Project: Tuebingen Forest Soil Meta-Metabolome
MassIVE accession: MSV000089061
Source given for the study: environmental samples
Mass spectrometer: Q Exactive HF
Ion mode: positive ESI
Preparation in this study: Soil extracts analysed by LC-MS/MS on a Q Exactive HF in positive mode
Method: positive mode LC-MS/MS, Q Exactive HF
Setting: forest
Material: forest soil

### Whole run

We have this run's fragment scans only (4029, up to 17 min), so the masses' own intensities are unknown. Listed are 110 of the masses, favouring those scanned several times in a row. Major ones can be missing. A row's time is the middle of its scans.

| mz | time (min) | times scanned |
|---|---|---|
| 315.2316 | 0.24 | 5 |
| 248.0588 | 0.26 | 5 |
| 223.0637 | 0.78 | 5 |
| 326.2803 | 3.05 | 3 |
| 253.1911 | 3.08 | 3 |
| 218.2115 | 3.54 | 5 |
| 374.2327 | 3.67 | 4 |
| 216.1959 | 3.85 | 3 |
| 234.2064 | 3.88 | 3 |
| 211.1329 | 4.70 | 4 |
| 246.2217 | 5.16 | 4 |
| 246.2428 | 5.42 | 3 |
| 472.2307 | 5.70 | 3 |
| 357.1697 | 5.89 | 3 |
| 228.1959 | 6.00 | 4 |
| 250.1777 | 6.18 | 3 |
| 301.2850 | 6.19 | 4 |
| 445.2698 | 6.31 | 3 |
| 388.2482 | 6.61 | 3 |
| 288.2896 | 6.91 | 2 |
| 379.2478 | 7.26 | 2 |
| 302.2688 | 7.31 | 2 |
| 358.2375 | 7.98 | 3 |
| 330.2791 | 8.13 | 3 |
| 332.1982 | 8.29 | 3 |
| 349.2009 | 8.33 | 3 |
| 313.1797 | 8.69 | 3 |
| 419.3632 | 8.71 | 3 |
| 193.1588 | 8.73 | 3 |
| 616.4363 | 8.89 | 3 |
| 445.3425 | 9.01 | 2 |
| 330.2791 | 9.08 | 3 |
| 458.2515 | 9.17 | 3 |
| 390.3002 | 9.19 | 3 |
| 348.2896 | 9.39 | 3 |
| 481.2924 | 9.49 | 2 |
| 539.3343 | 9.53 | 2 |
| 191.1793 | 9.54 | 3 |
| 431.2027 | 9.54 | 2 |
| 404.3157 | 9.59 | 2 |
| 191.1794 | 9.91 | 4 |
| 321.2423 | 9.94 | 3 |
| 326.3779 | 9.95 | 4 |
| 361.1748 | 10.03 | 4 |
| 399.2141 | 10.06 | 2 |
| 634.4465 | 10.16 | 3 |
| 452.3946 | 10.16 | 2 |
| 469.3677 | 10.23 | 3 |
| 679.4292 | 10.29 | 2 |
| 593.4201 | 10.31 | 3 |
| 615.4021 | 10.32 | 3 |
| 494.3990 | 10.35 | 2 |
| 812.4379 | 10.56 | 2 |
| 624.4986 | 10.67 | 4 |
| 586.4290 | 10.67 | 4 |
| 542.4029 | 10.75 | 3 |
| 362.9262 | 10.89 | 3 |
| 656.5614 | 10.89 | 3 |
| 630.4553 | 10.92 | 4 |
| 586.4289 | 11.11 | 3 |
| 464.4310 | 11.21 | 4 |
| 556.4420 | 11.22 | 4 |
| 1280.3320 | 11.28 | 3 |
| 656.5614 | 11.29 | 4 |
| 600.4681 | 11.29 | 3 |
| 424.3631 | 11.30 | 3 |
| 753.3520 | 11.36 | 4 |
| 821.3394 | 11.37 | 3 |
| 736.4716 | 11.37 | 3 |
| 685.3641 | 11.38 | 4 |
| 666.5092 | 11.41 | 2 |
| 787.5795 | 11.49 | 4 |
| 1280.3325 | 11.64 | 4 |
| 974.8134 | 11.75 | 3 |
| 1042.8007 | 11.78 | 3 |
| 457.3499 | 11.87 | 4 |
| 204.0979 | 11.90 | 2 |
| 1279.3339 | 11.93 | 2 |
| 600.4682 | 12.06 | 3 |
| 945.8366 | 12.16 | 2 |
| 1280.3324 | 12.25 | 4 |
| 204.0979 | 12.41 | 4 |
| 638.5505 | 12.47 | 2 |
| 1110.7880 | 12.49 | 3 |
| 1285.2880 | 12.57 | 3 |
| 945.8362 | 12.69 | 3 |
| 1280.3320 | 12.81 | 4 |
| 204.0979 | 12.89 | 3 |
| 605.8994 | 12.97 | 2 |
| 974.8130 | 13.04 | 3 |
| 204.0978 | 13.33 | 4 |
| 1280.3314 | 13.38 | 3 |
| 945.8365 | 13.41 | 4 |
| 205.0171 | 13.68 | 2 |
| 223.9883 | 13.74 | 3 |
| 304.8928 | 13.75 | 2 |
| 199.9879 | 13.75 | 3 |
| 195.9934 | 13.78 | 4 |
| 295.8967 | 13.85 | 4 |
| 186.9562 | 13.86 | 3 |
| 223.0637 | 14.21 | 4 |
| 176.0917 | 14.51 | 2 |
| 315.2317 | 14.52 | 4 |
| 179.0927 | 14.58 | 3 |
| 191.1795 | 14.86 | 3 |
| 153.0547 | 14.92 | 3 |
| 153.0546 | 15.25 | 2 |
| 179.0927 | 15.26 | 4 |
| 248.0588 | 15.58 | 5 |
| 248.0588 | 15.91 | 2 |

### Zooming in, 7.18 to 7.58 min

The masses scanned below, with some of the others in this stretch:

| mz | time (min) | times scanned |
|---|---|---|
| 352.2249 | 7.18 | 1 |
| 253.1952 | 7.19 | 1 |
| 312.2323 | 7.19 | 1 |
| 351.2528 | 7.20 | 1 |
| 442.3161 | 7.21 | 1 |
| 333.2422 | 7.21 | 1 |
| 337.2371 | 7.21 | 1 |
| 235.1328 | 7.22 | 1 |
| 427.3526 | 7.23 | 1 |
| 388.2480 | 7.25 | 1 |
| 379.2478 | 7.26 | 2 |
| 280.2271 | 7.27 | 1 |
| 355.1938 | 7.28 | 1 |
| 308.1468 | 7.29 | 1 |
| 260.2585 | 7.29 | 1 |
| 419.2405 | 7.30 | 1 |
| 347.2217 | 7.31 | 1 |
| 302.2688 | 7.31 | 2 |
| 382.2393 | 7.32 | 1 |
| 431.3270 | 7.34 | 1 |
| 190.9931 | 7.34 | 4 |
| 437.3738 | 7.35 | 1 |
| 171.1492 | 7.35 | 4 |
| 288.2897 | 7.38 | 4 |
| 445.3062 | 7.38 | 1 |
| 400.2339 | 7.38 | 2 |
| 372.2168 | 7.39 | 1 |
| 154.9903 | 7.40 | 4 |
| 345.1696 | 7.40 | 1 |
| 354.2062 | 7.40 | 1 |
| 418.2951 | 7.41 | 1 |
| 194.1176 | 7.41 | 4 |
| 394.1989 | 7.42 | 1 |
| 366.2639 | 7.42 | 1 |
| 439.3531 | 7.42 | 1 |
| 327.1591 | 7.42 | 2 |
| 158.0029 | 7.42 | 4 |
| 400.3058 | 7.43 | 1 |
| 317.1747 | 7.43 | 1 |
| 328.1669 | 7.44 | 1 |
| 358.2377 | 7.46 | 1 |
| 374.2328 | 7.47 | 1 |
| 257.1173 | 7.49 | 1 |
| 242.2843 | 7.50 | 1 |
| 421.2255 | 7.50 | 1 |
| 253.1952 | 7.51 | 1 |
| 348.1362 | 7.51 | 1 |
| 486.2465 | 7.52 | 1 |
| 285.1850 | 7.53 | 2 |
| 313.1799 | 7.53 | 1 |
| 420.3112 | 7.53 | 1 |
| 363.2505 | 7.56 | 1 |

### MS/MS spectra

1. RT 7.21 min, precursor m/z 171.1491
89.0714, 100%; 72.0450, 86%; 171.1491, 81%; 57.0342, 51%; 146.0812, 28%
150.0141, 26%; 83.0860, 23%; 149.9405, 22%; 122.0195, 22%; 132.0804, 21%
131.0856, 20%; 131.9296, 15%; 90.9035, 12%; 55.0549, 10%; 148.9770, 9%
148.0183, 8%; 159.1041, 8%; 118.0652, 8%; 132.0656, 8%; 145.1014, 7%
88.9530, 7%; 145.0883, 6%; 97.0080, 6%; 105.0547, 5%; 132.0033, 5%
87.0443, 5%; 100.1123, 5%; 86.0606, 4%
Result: Likely formula C9H18N2O ([M+H]+, ion C9H19N2O+). (p = 0.95).
Fragment ions: m/z 55.0549 C4H7+ | m/z 57.0342 C3H5O+ | m/z 72.0450 C3H6NO+ | m/z 83.0860 C6H11+ | m/z 86.0606 C4H8NO+ | m/z 89.0714 C3H9N2O+ | m/z 100.1123 C6H14N+ | m/z 171.1491 C9H19N2O+ precursor

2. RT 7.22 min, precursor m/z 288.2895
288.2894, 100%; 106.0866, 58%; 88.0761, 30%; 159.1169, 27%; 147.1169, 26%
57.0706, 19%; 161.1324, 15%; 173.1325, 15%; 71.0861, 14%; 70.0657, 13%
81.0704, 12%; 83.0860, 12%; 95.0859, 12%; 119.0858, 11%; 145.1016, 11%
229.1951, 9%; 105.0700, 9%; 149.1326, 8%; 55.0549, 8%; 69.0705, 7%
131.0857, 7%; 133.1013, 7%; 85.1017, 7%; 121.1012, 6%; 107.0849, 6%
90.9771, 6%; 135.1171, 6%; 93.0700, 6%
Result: Best ion formula, uncertain: C17H38NO2+. (p = 0.87).
Fragment ions: m/z 55.0549 C4H7+ | m/z 57.0706 C4H9+ | m/z 69.0705 C5H9+ | m/z 71.0861 C5H11+ | m/z 81.0704 C6H9+ | m/z 83.0860 C6H11+ | m/z 85.1017 C6H13+ | m/z 93.0700 C7H9+ | m/z 95.0859 C7H11+ | m/z 107.0849 C8H11+ | m/z 135.1171 C10H15+ | m/z 149.1326 C11H17+ | m/z 288.2894 C17H38NO2+ precursor

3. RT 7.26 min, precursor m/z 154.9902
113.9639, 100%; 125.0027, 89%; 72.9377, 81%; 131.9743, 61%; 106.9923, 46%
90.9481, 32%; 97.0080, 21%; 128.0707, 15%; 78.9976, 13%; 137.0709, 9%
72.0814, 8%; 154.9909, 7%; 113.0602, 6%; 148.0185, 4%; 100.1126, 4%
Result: Probably not a sample metabolite as such: iron adduct ion, FeC4H7N2O+. (p = 0.90)

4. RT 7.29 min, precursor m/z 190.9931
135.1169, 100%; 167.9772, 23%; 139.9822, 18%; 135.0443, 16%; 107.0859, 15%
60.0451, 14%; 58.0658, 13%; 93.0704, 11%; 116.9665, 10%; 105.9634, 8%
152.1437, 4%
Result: Likely inorganic or metal-containing ion. This scan alone may not settle the call. (p = 0.78)

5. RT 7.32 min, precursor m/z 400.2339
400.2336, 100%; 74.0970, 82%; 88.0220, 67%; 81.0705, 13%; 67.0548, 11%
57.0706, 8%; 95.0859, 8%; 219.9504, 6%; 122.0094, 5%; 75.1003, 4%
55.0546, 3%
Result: Best ion formula, uncertain: C20H34NO7+. This scan alone may not settle the call. (p = 0.75).
Fragment ions: m/z 55.0546 C4H7+ | m/z 57.0706 C4H9+ | m/z 67.0548 C5H7+ | m/z 81.0705 C6H9+ | m/z 95.0859 C7H11+ | m/z 400.2336 C20H34NO7+ precursor

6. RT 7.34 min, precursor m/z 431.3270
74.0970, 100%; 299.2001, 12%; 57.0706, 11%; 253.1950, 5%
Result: Best ion formula, uncertain: C26H43N2O3+. (p = 0.53).
Fragment ions: m/z 57.0706 C4H9+ | m/z 74.0970 C4H12N+ | m/z 253.1950 C19H25+

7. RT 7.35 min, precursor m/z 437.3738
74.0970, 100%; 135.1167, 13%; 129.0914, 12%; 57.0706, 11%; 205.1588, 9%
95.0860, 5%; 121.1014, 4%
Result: Best ion formula, uncertain: C26H49N2O3+. Another ion of the same compound would help confirm this. (p = 0.89).
Fragment ions: m/z 57.0706 C4H9+ | m/z 74.0970 C4H12N+ | m/z 95.0860 C7H11+ | m/z 129.0914 C7H13O2+ | m/z 135.1167 C10H15+ | m/z 205.1588 C14H21O+

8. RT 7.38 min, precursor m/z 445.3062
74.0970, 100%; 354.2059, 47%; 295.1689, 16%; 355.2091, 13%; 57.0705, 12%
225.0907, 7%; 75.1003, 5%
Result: Best ion formula, uncertain: C26H41N2O4+. (p = 0.68).
Fragment ions: m/z 57.0705 C4H9+ | m/z 74.0970 C4H12N+ | m/z 225.0907 C15H13O2+

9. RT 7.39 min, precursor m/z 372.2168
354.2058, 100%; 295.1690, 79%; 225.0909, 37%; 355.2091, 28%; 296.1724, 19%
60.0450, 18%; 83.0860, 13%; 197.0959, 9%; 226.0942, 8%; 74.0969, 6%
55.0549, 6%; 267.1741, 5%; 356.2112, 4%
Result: Ion formula C22H30NO4+; adduct and structure open. (p = 0.99).
Fragment ions: m/z 55.0549 C4H7+ | m/z 60.0450 C2H6NO+ | m/z 74.0969 C4H12N+ | m/z 83.0860 C6H11+ | m/z 197.0959 C14H13O+ | m/z 225.0909 C15H13O2+ | m/z 267.1741 C19H23O+ | m/z 295.1690 C20H23O2+

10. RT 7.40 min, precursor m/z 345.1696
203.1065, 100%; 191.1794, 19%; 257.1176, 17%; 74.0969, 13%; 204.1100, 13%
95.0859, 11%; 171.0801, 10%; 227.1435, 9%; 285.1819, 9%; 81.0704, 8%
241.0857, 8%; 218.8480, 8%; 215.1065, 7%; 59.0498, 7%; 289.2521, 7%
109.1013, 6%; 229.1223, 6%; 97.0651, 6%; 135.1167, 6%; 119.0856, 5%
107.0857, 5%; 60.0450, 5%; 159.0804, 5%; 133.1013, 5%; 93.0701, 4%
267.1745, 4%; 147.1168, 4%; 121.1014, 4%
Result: Likely formula C20H24O5 ([M+H]+, ion C20H25O5+). (p = 0.88).
Fragment ions: m/z 59.0498 C3H7O+ | m/z 81.0704 C6H9+ | m/z 93.0701 C7H9+ | m/z 95.0859 C7H11+ | m/z 97.0651 C6H9O+ | m/z 107.0857 C8H11+ | m/z 109.1013 C8H13+ | m/z 119.0856 C9H11+ | m/z 135.1167 C10H15+ | m/z 147.1168 C11H15+ | m/z 159.0804 C11H11O+ | m/z 171.0801 C12H11O+ | m/z 203.1065 C13H15O2+ | m/z 215.1065 C14H15O2+ | m/z 227.1435 C16H19O+ | m/z 229.1223 C15H17O2+ | m/z 241.0857 C15H13O3+ | m/z 257.1176 C16H17O3+ | m/z 267.1745 C19H23O+

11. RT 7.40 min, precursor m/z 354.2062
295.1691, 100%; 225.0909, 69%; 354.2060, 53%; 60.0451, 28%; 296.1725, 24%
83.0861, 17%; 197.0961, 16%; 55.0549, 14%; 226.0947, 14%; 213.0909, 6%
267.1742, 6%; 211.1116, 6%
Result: Best ion formula, uncertain: C22H28NO3+. (p = 0.80).
Fragment ions: m/z 55.0549 C4H7+ | m/z 60.0451 C2H6NO+ | m/z 83.0861 C6H11+ | m/z 197.0961 C14H13O+ | m/z 211.1116 C15H15O+ | m/z 213.0909 C14H13O2+ | m/z 225.0909 C15H13O2+ | m/z 267.1742 C19H23O+ | m/z 295.1691 C20H23O2+ | m/z 354.2060 C22H28NO3+ precursor

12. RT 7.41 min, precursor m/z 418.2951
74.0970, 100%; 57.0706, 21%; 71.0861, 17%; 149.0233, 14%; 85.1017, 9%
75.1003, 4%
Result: Ion formula C25H40NO4+; adduct and structure open. (p = 0.98).
Fragment ions: m/z 57.0706 C4H9+ | m/z 71.0861 C5H11+ | m/z 74.0970 C4H12N+ | m/z 85.1017 C6H13+ | m/z 149.0233 C8H5O3+

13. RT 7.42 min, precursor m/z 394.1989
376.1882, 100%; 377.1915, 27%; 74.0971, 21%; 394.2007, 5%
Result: Ion formula C22H29NNaO4+; adduct and structure open. Another ion of the same compound would help confirm this. (p = 0.97).
Fragment ions: m/z 74.0971 C4H12N+ | m/z 376.1882 C22H27NNaO3+ | m/z 394.2007 C22H29NNaO4+ precursor

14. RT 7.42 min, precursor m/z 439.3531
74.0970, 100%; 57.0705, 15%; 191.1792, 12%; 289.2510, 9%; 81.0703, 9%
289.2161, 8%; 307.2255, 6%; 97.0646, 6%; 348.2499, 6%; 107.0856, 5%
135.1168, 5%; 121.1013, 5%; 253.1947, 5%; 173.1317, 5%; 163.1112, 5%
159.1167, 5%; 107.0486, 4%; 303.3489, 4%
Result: Small ions: 135.1168 C10H15+, 107.0856 C8H11+, 97.0646 C6H9O+, 81.0703 C6H9+, 74.0970 C4H12N+. Tentative formulas, best first: C25H47N2O4+ 0.47.

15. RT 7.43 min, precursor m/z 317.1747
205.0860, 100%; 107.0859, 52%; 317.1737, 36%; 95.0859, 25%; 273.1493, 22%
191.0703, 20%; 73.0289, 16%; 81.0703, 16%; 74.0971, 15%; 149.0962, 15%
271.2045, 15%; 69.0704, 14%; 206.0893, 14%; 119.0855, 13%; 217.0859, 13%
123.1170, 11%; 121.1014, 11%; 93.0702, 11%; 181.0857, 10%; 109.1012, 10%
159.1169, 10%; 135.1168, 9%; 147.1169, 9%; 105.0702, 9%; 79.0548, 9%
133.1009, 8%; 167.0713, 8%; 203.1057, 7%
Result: Likely formula C19H24O4 ([M+H]+, ion C19H25O4+). (p = 0.84).
Fragment ions: m/z 69.0704 C5H9+ | m/z 73.0289 C3H5O2+ | m/z 79.0548 C6H7+ | m/z 81.0703 C6H9+ | m/z 93.0702 C7H9+ | m/z 95.0859 C7H11+ | m/z 105.0702 C8H9+ | m/z 107.0859 C8H11+ | m/z 109.1012 C8H13+ | m/z 119.0855 C9H11+ | m/z 123.1170 C9H15+ | m/z 135.1168 C10H15+ | m/z 147.1169 C11H15+ | m/z 149.0962 C10H13O+ | m/z 159.1169 C12H15+ | m/z 167.0713 C9H11O3+ | m/z 181.0857 C10H13O3+ | m/z 191.0703 C11H11O3+ | m/z 205.0860 C12H13O3+ | m/z 217.0859 C13H13O3+ | m/z 273.1493 C17H21O3+ | m/z 317.1737 C19H25O4+ precursor

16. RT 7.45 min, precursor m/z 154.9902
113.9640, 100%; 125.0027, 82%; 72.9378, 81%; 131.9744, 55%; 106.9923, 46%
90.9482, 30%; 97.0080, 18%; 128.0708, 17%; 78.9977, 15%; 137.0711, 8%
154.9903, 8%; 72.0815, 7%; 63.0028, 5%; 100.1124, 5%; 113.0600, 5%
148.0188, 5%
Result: Probably not a sample metabolite as such: iron adduct ion, FeC4H7N2O+. (p = 0.90)

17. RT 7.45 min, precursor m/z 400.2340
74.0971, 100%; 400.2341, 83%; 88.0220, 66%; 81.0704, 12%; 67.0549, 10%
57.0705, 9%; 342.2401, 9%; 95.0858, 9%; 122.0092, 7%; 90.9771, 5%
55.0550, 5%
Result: Best ion formula, uncertain: C20H34NO7+. This scan alone may not settle the call. (p = 0.81).
Fragment ions: m/z 55.0550 C4H7+ | m/z 57.0705 C4H9+ | m/z 67.0549 C5H7+ | m/z 81.0704 C6H9+ | m/z 95.0858 C7H11+ | m/z 400.2341 C20H34NO7+ precursor

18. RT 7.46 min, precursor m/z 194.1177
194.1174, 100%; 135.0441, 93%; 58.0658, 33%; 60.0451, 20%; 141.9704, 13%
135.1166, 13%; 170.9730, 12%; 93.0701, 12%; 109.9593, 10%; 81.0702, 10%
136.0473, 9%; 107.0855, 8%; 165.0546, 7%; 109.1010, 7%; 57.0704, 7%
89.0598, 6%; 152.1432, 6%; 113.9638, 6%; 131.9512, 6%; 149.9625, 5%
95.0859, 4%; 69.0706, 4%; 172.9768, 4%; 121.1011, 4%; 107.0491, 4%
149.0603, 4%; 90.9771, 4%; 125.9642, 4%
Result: Likely formula C11H15NO2 ([M+H]+, ion C11H16NO2+). (p = 0.82).
Fragment ions: m/z 57.0704 C4H9+ | m/z 58.0658 C3H8N+ | m/z 60.0451 C2H6NO+ | m/z 69.0706 C5H9+ | m/z 81.0702 C6H9+ | m/z 93.0701 C7H9+ | m/z 95.0859 C7H11+ | m/z 107.0491 C7H7O+ | m/z 107.0855 C8H11+ | m/z 109.1010 C8H13+ | m/z 135.0441 C8H7O2+ | m/z 135.1166 C10H15+ | m/z 149.0603 C9H9O2+ | m/z 194.1174 C11H16NO2+ precursor

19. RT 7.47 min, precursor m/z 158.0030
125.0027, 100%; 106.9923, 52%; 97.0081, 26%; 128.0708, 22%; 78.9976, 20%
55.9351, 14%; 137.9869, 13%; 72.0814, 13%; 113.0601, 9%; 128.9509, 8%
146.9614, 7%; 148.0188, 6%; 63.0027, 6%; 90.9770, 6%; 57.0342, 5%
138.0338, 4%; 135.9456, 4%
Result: Not annotated.

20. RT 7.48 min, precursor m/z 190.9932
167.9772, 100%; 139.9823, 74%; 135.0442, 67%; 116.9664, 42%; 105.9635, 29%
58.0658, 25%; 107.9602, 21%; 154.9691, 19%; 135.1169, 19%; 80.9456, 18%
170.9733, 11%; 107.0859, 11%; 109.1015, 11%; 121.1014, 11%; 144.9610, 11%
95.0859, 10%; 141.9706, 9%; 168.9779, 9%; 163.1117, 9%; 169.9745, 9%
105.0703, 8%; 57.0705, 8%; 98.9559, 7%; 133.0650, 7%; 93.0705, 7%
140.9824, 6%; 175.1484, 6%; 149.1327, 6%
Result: Likely inorganic or metal-containing ion. (p = 0.80)

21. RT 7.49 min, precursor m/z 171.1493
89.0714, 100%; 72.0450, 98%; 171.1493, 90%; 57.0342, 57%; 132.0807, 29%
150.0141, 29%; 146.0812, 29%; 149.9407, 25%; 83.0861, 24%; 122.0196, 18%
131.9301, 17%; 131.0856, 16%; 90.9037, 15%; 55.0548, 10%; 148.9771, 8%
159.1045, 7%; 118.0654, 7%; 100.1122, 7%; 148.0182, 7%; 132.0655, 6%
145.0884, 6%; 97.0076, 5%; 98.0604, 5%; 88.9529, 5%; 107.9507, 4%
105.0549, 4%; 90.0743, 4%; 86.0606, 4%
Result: Likely formula C9H18N2O ([M+H]+, ion C9H19N2O+). (p = 0.72).
Fragment ions: m/z 55.0548 C4H7+ | m/z 57.0342 C3H5O+ | m/z 72.0450 C3H6NO+ | m/z 83.0861 C6H11+ | m/z 86.0606 C4H8NO+ | m/z 89.0714 C3H9N2O+ | m/z 98.0604 C5H8NO+ | m/z 100.1122 C6H14N+ | m/z 171.1493 C9H19N2O+ precursor

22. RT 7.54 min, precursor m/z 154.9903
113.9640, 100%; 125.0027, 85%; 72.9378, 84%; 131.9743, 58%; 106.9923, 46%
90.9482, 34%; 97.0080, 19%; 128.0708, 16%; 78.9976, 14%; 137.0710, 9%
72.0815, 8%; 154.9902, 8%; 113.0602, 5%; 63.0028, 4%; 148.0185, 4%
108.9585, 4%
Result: Probably not a sample metabolite as such: iron adduct ion, FeC4H7N2O+. (p = 0.90)

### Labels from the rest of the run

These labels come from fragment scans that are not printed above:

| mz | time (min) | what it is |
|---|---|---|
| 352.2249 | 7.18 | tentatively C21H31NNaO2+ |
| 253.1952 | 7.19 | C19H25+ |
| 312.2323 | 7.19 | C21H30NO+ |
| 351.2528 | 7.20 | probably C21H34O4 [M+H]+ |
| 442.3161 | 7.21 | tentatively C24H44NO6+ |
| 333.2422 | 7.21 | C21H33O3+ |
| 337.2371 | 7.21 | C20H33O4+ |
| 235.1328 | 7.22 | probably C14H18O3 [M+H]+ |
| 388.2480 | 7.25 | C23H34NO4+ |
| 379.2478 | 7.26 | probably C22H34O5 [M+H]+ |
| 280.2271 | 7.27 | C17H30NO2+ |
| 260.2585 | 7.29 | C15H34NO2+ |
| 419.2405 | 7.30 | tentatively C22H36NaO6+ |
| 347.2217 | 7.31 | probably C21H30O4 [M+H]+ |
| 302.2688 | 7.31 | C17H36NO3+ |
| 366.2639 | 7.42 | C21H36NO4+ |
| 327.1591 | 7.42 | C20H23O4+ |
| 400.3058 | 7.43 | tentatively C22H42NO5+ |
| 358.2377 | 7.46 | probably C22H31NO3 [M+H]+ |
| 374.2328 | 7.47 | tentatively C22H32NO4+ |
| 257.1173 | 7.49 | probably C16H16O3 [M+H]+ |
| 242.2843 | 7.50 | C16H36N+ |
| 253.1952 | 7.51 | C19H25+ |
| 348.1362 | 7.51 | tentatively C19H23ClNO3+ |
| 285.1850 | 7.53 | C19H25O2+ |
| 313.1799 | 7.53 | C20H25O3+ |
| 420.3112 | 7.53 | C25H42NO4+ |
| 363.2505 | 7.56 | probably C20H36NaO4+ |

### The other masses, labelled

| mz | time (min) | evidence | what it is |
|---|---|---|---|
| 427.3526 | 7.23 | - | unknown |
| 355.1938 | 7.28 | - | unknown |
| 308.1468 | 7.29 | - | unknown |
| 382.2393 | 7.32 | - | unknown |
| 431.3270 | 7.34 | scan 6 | tentatively C26H43N2O3+ |
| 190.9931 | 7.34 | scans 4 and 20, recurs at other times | probably an inorganic or metal-containing ion (perhaps background, or a peak's tail) |
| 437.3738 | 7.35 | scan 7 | tentatively C26H49N2O3+ |
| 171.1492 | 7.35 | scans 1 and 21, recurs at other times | probably C9H18N2O [M+H]+ (perhaps background, or a peak's tail) |
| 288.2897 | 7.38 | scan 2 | tentatively C17H38NO2+ |
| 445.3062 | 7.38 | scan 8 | tentatively C26H41N2O4+ |
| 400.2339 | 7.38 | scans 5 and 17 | tentatively C20H34NO7+ |
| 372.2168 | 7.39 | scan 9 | C22H30NO4+ |
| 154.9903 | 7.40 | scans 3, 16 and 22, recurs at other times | probably an iron adduct ion (perhaps background, or a peak's tail) |
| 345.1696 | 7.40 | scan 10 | probably C20H24O5 [M+H]+ |
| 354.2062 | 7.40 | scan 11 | tentatively C22H28NO3+ |
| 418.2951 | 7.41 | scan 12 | C25H40NO4+ |
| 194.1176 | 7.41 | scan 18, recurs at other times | probably C11H15NO2 [M+H]+ (perhaps background, or a peak's tail) |
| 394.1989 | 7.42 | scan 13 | probably C22H29NNaO4+ |
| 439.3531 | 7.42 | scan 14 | unknown |
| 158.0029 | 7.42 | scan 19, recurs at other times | unknown (perhaps background, or a peak's tail) |
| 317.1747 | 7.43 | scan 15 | probably C19H24O4 [M+H]+ |
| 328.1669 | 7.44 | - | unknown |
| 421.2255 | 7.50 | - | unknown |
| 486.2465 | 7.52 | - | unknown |